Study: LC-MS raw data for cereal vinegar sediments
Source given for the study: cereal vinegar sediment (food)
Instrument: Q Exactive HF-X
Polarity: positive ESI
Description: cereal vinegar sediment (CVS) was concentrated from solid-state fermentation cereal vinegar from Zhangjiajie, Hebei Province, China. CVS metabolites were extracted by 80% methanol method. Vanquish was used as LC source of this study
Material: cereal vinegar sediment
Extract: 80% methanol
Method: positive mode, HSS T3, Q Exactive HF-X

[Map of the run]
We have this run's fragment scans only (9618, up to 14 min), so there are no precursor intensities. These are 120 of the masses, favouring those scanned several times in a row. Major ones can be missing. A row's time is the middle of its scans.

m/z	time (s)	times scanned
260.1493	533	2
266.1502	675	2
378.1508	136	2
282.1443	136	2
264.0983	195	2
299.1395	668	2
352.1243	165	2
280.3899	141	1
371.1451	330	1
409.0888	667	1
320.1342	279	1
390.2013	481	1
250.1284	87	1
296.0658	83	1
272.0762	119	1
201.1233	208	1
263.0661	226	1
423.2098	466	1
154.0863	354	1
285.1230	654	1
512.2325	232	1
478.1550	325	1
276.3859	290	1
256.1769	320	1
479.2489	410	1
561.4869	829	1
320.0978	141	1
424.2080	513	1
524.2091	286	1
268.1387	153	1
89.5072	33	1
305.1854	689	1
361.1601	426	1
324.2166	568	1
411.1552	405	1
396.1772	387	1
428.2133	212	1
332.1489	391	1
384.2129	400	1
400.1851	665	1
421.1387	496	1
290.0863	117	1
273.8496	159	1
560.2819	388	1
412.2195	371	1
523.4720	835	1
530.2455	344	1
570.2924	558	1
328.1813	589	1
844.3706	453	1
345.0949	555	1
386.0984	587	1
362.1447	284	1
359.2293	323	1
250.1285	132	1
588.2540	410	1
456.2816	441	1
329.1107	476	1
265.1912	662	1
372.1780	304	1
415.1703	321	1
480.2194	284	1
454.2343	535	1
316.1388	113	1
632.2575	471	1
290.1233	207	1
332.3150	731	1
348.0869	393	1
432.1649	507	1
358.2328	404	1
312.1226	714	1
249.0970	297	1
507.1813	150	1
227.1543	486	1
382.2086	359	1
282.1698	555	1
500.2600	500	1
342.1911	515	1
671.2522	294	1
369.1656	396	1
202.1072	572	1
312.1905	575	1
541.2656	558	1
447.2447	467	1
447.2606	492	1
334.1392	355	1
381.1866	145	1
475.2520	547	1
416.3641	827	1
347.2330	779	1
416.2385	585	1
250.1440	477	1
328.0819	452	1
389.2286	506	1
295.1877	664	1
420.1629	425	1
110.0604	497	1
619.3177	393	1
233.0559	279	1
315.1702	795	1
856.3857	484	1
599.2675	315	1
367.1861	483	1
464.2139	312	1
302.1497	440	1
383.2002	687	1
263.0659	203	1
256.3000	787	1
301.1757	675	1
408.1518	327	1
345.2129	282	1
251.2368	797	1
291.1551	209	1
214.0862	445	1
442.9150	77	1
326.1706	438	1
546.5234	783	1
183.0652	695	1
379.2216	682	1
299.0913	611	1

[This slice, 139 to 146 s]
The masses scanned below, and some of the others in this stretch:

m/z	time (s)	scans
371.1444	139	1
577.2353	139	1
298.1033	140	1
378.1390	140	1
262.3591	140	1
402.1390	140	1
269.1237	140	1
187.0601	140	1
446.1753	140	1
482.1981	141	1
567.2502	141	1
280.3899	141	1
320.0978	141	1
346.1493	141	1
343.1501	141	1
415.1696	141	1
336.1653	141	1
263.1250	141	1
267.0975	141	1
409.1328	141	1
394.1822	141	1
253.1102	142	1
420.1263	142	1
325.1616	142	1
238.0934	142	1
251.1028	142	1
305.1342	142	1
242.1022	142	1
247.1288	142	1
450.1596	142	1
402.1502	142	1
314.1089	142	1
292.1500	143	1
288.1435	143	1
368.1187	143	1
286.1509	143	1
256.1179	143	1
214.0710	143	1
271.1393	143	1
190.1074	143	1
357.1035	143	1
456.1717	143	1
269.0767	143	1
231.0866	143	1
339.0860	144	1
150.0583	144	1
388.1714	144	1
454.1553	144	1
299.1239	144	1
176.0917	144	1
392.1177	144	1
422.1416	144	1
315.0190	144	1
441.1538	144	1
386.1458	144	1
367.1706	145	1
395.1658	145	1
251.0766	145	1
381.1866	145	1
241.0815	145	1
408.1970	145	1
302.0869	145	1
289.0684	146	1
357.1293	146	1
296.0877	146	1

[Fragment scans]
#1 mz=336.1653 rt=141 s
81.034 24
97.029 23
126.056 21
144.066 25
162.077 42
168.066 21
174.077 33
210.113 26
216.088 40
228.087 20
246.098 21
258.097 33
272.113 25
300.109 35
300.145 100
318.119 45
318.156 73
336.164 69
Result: Neutral losses: H2O to 318.156, 2 H2O to 300.145. By mass alone: 168.066 C8H10NO3+, 144.066 C6H10NO3+, 126.056 C6H8NO2+, 97.029 C5H5O2+, 81.034 C5H5O+.

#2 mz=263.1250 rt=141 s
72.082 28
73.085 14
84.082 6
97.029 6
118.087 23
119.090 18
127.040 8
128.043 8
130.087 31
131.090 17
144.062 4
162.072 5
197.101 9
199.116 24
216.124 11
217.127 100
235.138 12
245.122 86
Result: By mass alone: 130.087 C6H12NO2+, 127.040 C6H7O3+, 118.087 C5H12NO2+, 97.029 C5H5O2+, 84.082 C5H10N+, 72.082 C4H10N+.

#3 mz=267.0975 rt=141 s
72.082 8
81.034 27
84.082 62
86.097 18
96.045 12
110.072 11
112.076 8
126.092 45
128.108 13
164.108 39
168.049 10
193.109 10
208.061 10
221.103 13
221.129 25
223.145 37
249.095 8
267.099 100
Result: Ion formula probably C12H15N2O5+. (p = 0.54).
Annotated peaks: 72.082 = C4H10N+; 81.034 = C5H5O+; 84.082 = C5H10N+; 96.045 = C5H6NO+; 112.076 = C6H10NO+; 126.092 = C7H12NO+; 164.108 = C10H14NO+; 208.061 = C10H10NO4+; 267.099 = C12H15N2O5+ (precursor)

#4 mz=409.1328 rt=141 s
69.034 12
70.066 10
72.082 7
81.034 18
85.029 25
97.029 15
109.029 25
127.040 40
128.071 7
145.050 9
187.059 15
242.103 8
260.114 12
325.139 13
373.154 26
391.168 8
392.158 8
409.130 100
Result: By mass alone: 145.050 C6H9O4+, 128.071 C6H10NO2+, 127.040 C6H7O3+, 109.029 C6H5O2+, 97.029 C5H5O2+, 85.029 C4H5O2+, 81.034 C5H5O+, 72.082 C4H10N+, 70.066 C4H8N+, 69.034 C4H5O+. Often a marker: 70.066 (proline immonium); isomers are possible.

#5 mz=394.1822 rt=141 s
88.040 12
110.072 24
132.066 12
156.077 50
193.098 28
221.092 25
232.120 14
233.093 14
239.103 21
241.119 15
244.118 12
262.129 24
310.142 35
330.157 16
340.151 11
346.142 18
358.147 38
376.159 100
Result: By mass alone: 156.077 C6H10N3O2+, 132.066 C5H10NO3+, 110.072 C5H8N3+, 88.040 C3H6NO2+. Often a marker: 110.072 (histidine immonium); isomers are possible.

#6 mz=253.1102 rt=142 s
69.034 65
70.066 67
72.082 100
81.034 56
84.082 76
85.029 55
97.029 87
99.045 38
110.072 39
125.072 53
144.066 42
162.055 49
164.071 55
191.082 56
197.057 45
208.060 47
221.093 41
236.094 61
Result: By mass alone: 125.072 C6H9N2O+, 84.082 C5H10N+, 81.034 C5H5O+, 72.082 C4H10N+, 70.066 C4H8N+, 69.034 C4H5O+. Often a marker: 84.082 (lysine or pipecolate immonium), 70.066 (proline immonium); isomers are possible.

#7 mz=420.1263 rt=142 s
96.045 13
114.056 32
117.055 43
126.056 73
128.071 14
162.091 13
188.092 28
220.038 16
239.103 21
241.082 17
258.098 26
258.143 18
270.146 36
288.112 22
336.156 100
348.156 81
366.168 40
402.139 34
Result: By mass alone: 128.071 C6H10NO2+, 126.056 C6H8NO2+, 117.055 C5H9O3+, 114.056 C5H8NO2+, 96.045 C5H6NO+.

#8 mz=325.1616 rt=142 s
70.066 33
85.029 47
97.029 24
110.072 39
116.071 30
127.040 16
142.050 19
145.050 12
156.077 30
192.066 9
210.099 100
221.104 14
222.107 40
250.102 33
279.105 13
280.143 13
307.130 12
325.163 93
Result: By mass alone: 156.077 C6H10N3O2+, 145.050 C6H9O4+, 127.040 C6H7O3+, 116.071 C5H10NO2+, 110.072 C5H8N3+, 97.029 C5H5O2+, 85.029 C4H5O2+, 70.066 C4H8N+. Often a marker: 110.072 (histidine immonium), 70.066 (proline immonium); isomers are possible.

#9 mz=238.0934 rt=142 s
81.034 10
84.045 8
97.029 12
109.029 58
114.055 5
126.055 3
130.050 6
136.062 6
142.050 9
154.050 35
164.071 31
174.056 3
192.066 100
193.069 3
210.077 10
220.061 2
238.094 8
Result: C9H12N5O3+ fits the precursor's mass; [M+H]+ of C9H11N5O3. Structure not assigned.
Annotated peaks: 81.034 = C5H5O+; 84.045 = C4H6NO+; 97.029 = C5H5O2+; 109.029 = C6H5O2+; 114.055 = C5H8NO2+; 130.050 = C5H8NO3+; 136.062 = C5H6N5+; 142.050 = C6H8NO3+; 154.050 = C7H8NO3+; 192.066 = C8H8N4O2+•; 238.094 = C9H12N5O3+ (precursor)

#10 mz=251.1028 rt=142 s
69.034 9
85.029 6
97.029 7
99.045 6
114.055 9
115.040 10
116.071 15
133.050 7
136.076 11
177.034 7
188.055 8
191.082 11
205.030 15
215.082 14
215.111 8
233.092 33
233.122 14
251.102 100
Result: Ion formula probably C12H15N2O4+. (p = 0.51).
Annotated peaks: 69.034 = C4H5O+; 85.029 = C4H5O2+; 97.029 = C5H5O2+; 99.045 = C5H7O2+; 114.055 = C5H8NO2+; 115.040 = C5H7O3+; 116.071 = C5H10NO2+; 133.050 = C5H9O4+; 136.076 = C8H10NO+; 191.082 = C10H11N2O2+; 215.082 = C12H11N2O2+; 233.092 = C12H13N2O3+; 251.102 = C12H15N2O4+ (precursor)

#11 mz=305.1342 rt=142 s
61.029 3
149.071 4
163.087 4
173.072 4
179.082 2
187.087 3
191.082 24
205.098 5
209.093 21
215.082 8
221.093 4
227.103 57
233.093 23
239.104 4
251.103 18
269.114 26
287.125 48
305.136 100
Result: Composition C12H21N2O7+; not identified further. (p = 1.00). Class: Diazines.
Annotated peaks: 61.029 = C2H5O2+; 149.071 = C8H9N2O+; 163.087 = C9H11N2O+; 173.072 = C10H9N2O+; 179.082 = C9H11N2O2+; 187.087 = C11H11N2O+; 191.082 = C10H11N2O2+; 205.098 = C11H13N2O2+; 209.093 = C10H13N2O3+; 215.082 = C12H11N2O2+; 221.093 = C11H13N2O3+; 227.103 = C10H15N2O4+; 233.093 = C12H13N2O3+; 239.104 = C11H15N2O4+; 251.103 = C12H15N2O4+; 269.114 = C12H17N2O5+; 287.125 = C12H19N2O6+; 305.136 = C12H21N2O7+ (precursor)

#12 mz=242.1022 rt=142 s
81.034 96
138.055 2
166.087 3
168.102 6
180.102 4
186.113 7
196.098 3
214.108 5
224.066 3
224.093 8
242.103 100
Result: Composition C11H16NO5+; not identified further. (p = 1.00).
Annotated peaks: 81.034 = C5H5O+; 168.102 = C9H14NO2+; 186.113 = C9H16NO3+; 214.108 = C10H16NO4+; 224.093 = C11H14NO4+; 242.103 = C11H16NO5+ (precursor)

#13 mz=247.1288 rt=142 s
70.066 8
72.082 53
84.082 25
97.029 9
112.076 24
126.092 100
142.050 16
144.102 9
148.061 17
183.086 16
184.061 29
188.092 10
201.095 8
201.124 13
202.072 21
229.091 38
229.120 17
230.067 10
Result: Ion C10H19N2O5+, likely [M+H]+ of C10H18N2O5; structure open. (p = 0.86). Class: Carboxylic acids and derivatives.
Annotated peaks: 70.066 = C4H8N+; 72.082 = C4H10N+; 84.082 = C5H10N+; 97.029 = C5H5O2+; 112.076 = C6H10NO+; 126.092 = C7H12NO+; 142.050 = C6H8NO3+; 144.102 = C7H14NO2+; 148.061 = C5H10NO4+; 184.061 = C8H10NO4+; 188.092 = C8H14NO4+; 201.124 = C9H17N2O3+; 202.072 = C8H12NO5+; 229.120 = C10H17N2O4+

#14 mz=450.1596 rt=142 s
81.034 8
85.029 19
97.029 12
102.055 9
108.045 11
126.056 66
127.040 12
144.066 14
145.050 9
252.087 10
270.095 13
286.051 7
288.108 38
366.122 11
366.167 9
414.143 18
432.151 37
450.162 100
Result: Ion formula probably C18H28NO12+. Another ion of the same compound would help confirm this. (p = 0.61).
Annotated peaks: 81.034 = C5H5O+; 85.029 = C4H5O2+; 97.029 = C5H5O2+; 102.055 = C4H8NO2+; 108.045 = C6H6NO+; 126.056 = C6H8NO2+; 127.040 = C6H7O3+; 144.066 = C6H10NO3+; 145.050 = C6H9O4+; 252.087 = C12H14NO5+; 288.108 = C12H18NO7+; 414.143 = C18H24NO10+; 432.151 = C18H26NO11+; 450.162 = C18H28NO12+ (precursor)

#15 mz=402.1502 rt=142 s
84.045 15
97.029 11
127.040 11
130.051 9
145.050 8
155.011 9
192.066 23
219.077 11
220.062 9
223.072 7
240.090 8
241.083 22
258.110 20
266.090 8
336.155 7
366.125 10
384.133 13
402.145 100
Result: Formula candidates: C16H24N3O9+ 0.56. Assuming C16H24N3O9+: assigned ions: 258.110 C10H16N3O5+, 241.083 C10H13N2O5+, 223.072 C10H11N2O4+, 220.062 C11H10NO4+, 219.077 C11H11N2O3+, 192.066 C10H10NO3+, 145.050 C6H9O4+, 130.051 C5H8NO3+, 127.040 C6H7O3+, 97.029 C5H5O2+, 84.045 C4H6NO+.

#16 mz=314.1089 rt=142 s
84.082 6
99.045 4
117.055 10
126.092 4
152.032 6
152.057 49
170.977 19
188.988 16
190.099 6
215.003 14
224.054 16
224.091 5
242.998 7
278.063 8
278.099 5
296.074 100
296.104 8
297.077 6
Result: Neutral losses: C6H10O5 to 152.057. By mass alone: 117.055 C5H9O3+, 84.082 C5H10N+.

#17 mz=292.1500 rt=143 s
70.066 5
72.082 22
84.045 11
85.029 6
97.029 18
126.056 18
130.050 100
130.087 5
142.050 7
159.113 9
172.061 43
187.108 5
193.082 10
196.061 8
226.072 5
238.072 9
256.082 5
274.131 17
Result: Ion formula probably C11H22N3O6+. Another ion of the same compound would help confirm this. (p = 0.84).
Annotated peaks: 70.066 = C4H8N+; 72.082 = C4H10N+; 84.045 = C4H6NO+; 85.029 = C4H5O2+; 97.029 = C5H5O2+; 126.056 = C6H8NO2+; 130.050 = C5H8NO3+; 130.087 = C6H12NO2+; 142.050 = C6H8NO3+; 159.113 = C7H15N2O2+; 172.061 = C7H10NO4+; 187.108 = C8H15N2O3+; 193.082 = C6H13N2O5+; 196.061 = C9H10NO4+

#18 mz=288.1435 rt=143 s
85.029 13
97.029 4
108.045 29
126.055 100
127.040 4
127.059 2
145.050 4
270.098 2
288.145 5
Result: Composition C13H22NO6+; not identified further. (p = 0.95).
Annotated peaks: 85.029 = C4H5O2+; 108.045 = C6H6NO+; 126.055 = C6H8NO2+; 127.040 = C6H7O3+; 145.050 = C6H9O4+; 288.145 = C13H22NO6+ (precursor)

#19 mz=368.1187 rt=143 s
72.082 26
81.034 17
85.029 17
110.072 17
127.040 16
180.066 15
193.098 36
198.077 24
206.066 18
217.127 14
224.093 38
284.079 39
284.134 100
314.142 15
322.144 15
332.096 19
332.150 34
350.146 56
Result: By mass alone: 127.040 C6H7O3+, 110.072 C5H8N3+, 85.029 C4H5O2+, 81.034 C5H5O+, 72.082 C4H10N+. Often a marker: 110.072 (histidine immonium); isomers are possible.

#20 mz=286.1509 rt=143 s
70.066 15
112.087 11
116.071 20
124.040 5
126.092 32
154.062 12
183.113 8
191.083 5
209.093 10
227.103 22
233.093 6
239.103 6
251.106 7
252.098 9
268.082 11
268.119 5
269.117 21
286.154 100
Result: Ion formula probably C11H20N5O4+. (p = 0.55).
Annotated peaks: 70.066 = C4H8N+; 112.087 = C5H10N3+; 116.071 = C5H10NO2+; 124.040 = C6H6NO2+; 126.092 = C7H12NO+; 154.062 = C6H8N3O2+; 183.113 = C9H15N2O2+; 191.083 = C10H11N2O2+; 209.093 = C10H13N2O3+; 227.103 = C10H15N2O4+; 268.119 = C11H16N4O4+•; 286.154 = C11H20N5O4+ (precursor)

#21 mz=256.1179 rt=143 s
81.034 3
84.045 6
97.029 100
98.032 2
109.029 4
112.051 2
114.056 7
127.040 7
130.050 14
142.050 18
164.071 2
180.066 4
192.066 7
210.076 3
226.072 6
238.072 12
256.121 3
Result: Composition C12H18NO5+; not identified further. (p = 0.98).
Annotated peaks: 84.045 = C4H6NO+; 97.029 = C5H5O2+; 114.056 = C5H8NO2+; 127.040 = C6H7O3+; 130.050 = C5H8NO3+; 142.050 = C6H8NO3+; 192.066 = C10H10NO3+; 226.072 = C10H12NO5+; 256.121 = C12H18NO5+ (precursor)

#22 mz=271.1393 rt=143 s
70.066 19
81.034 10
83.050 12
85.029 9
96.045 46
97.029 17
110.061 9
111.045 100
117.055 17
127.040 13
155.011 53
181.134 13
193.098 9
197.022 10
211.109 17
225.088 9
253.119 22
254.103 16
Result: By mass alone: 110.061 C6H8NO+, 96.045 C5H6NO+, 70.066 C4H8N+. Often a marker: 70.066 (proline immonium); isomers are possible.

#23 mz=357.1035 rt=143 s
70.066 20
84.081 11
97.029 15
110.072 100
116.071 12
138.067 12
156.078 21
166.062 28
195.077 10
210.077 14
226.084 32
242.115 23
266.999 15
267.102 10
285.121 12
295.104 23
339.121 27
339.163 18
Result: By mass alone: 156.078 C6H10N3O2+, 138.067 C6H8N3O+, 116.071 C5H10NO2+, 110.072 C5H8N3+, 97.029 C5H5O2+, 84.081 C5H10N+, 70.066 C4H8N+. Often a marker: 110.072 (histidine immonium), 70.066 (proline immonium); isomers are possible. Formula candidates: C13H17N4O8+ 0.13.

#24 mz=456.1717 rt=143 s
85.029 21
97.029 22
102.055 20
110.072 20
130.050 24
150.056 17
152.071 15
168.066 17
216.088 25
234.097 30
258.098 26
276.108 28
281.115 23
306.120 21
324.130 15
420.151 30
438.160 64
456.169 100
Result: Neutral losses: C5H8O4 to 324.130. By mass alone: 130.050 C5H8NO3+, 110.072 C5H8N3+, 102.055 C4H8NO2+, 97.029 C5H5O2+, 85.029 C4H5O2+. Often a marker: 110.072 (histidine immonium); isomers are possible.

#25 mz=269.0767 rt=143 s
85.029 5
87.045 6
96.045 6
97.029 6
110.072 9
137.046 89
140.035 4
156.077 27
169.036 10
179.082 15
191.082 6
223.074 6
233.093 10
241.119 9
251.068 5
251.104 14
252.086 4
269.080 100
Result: By mass alone: 137.046 C5H5N4O+, 110.072 C5H8N3+, 97.029 C5H5O2+, 96.045 C5H6NO+, 87.045 C4H7O2+, 85.029 C4H5O2+.

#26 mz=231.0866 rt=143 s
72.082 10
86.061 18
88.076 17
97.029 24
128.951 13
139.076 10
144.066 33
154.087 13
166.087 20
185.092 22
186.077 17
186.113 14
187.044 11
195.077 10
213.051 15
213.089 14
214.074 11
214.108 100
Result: By mass alone: 154.087 C8H12NO2+, 97.029 C5H5O2+, 88.076 C4H10NO+, 86.061 C4H8NO+, 72.082 C4H10N+.

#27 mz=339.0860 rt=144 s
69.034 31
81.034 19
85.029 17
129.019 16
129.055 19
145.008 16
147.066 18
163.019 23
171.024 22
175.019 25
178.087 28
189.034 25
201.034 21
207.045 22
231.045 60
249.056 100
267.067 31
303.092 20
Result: Neutral losses: C5H8O4 to 207.045. Formula candidates: C19H15O6+ 0.85. Top candidate: [M+H]+ of C19H14O6. Assuming C19H15O6+: fragment formulas: 267.067 C16H11O4+, 249.056 C16H9O3+, 129.019 C5H5O4+, 85.029 C4H5O2+, 81.034 C5H5O+, 69.034 C4H5O+.

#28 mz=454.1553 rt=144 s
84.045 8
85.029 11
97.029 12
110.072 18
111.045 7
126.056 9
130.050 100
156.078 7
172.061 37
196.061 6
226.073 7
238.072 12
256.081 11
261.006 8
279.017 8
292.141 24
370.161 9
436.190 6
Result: Ion C17H28NO13+, likely [M+H]+ of C17H27NO13; structure open. (p = 0.85).
Annotated peaks: 84.045 = C4H6NO+; 85.029 = C4H5O2+; 97.029 = C5H5O2+; 111.045 = C6H7O2+; 126.056 = C6H8NO2+; 130.050 = C5H8NO3+; 172.061 = C7H10NO4+; 196.061 = C9H10NO4+; 226.073 = C10H12NO5+; 238.072 = C11H12NO5+; 292.141 = C12H22NO7+

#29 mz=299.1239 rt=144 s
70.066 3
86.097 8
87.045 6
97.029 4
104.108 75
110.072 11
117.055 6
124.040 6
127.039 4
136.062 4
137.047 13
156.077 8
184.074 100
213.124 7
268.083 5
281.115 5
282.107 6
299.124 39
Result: Formula candidates: C13H19N2O6+ 0.89. Top candidate: [M+H]+ of C13H18N2O6. Assuming C13H19N2O6+: assigned product ions: 281.115 C13H17N2O5+, 268.083 C12H14NO6+, 213.124 C10H17N2O3+, 127.039 C6H7O3+, 124.040 C6H6NO2+, 117.055 C5H9O3+, 104.108 C5H14NO+, 97.029 C5H5O2+, 87.045 C4H7O2+, 86.097 C5H12N+.

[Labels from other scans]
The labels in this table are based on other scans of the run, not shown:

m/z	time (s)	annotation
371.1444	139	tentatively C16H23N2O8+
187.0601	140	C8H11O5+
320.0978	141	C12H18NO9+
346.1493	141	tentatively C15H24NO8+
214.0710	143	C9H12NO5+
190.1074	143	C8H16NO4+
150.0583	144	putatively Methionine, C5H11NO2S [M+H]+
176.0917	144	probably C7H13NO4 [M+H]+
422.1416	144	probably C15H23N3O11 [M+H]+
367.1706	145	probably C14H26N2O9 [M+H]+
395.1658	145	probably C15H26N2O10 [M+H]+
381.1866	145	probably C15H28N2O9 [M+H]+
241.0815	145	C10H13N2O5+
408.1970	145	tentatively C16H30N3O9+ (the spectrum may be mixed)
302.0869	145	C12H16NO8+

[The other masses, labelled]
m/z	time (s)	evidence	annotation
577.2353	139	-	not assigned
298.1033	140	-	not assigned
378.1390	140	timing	probably [M+H-NH3]+ of the molecule that gives 395.1658 (C15H26N2O10)
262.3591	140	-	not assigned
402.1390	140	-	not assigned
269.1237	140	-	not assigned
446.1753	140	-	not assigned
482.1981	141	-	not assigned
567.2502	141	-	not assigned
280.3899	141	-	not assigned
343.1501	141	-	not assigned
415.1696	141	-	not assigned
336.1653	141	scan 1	not assigned
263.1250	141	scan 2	not assigned
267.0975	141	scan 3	tentatively C12H15N2O5+
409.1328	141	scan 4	not assigned
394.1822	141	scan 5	not assigned
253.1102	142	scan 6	not assigned
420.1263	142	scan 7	not assigned
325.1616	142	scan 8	not assigned
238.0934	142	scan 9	probably C9H11N5O3 [M+H]+
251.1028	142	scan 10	tentatively C12H15N2O4+
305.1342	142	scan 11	C12H21N2O7+
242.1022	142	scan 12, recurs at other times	C11H16NO5+ (perhaps background, or a peak's tail)
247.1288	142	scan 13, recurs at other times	probably C10H18N2O5 [M+H]+ (perhaps background, or a peak's tail)
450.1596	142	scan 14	tentatively C18H28NO12+
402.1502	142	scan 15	not assigned
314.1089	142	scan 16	not assigned
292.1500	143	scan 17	tentatively C11H22N3O6+
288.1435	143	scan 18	C13H22NO6+
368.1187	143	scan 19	not assigned
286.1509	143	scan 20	tentatively C11H20N5O4+
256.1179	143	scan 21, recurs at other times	C12H18NO5+ (perhaps background, or a peak's tail)
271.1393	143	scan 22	not assigned
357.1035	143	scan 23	not assigned
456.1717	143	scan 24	not assigned
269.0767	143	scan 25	not assigned
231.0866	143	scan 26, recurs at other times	not assigned (perhaps background, or a peak's tail)
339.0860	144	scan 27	not assigned
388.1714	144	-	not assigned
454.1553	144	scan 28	probably C17H27NO13 [M+H]+
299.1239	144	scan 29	not assigned
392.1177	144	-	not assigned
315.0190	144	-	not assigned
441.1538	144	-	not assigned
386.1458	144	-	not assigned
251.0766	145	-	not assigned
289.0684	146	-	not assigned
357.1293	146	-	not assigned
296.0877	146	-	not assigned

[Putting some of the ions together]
- At 145 s, 2 masses probably come from one molecule, C15H26N2O10: 395.1658 [M+H]+ and 378.1390 [M+H-NH3]+.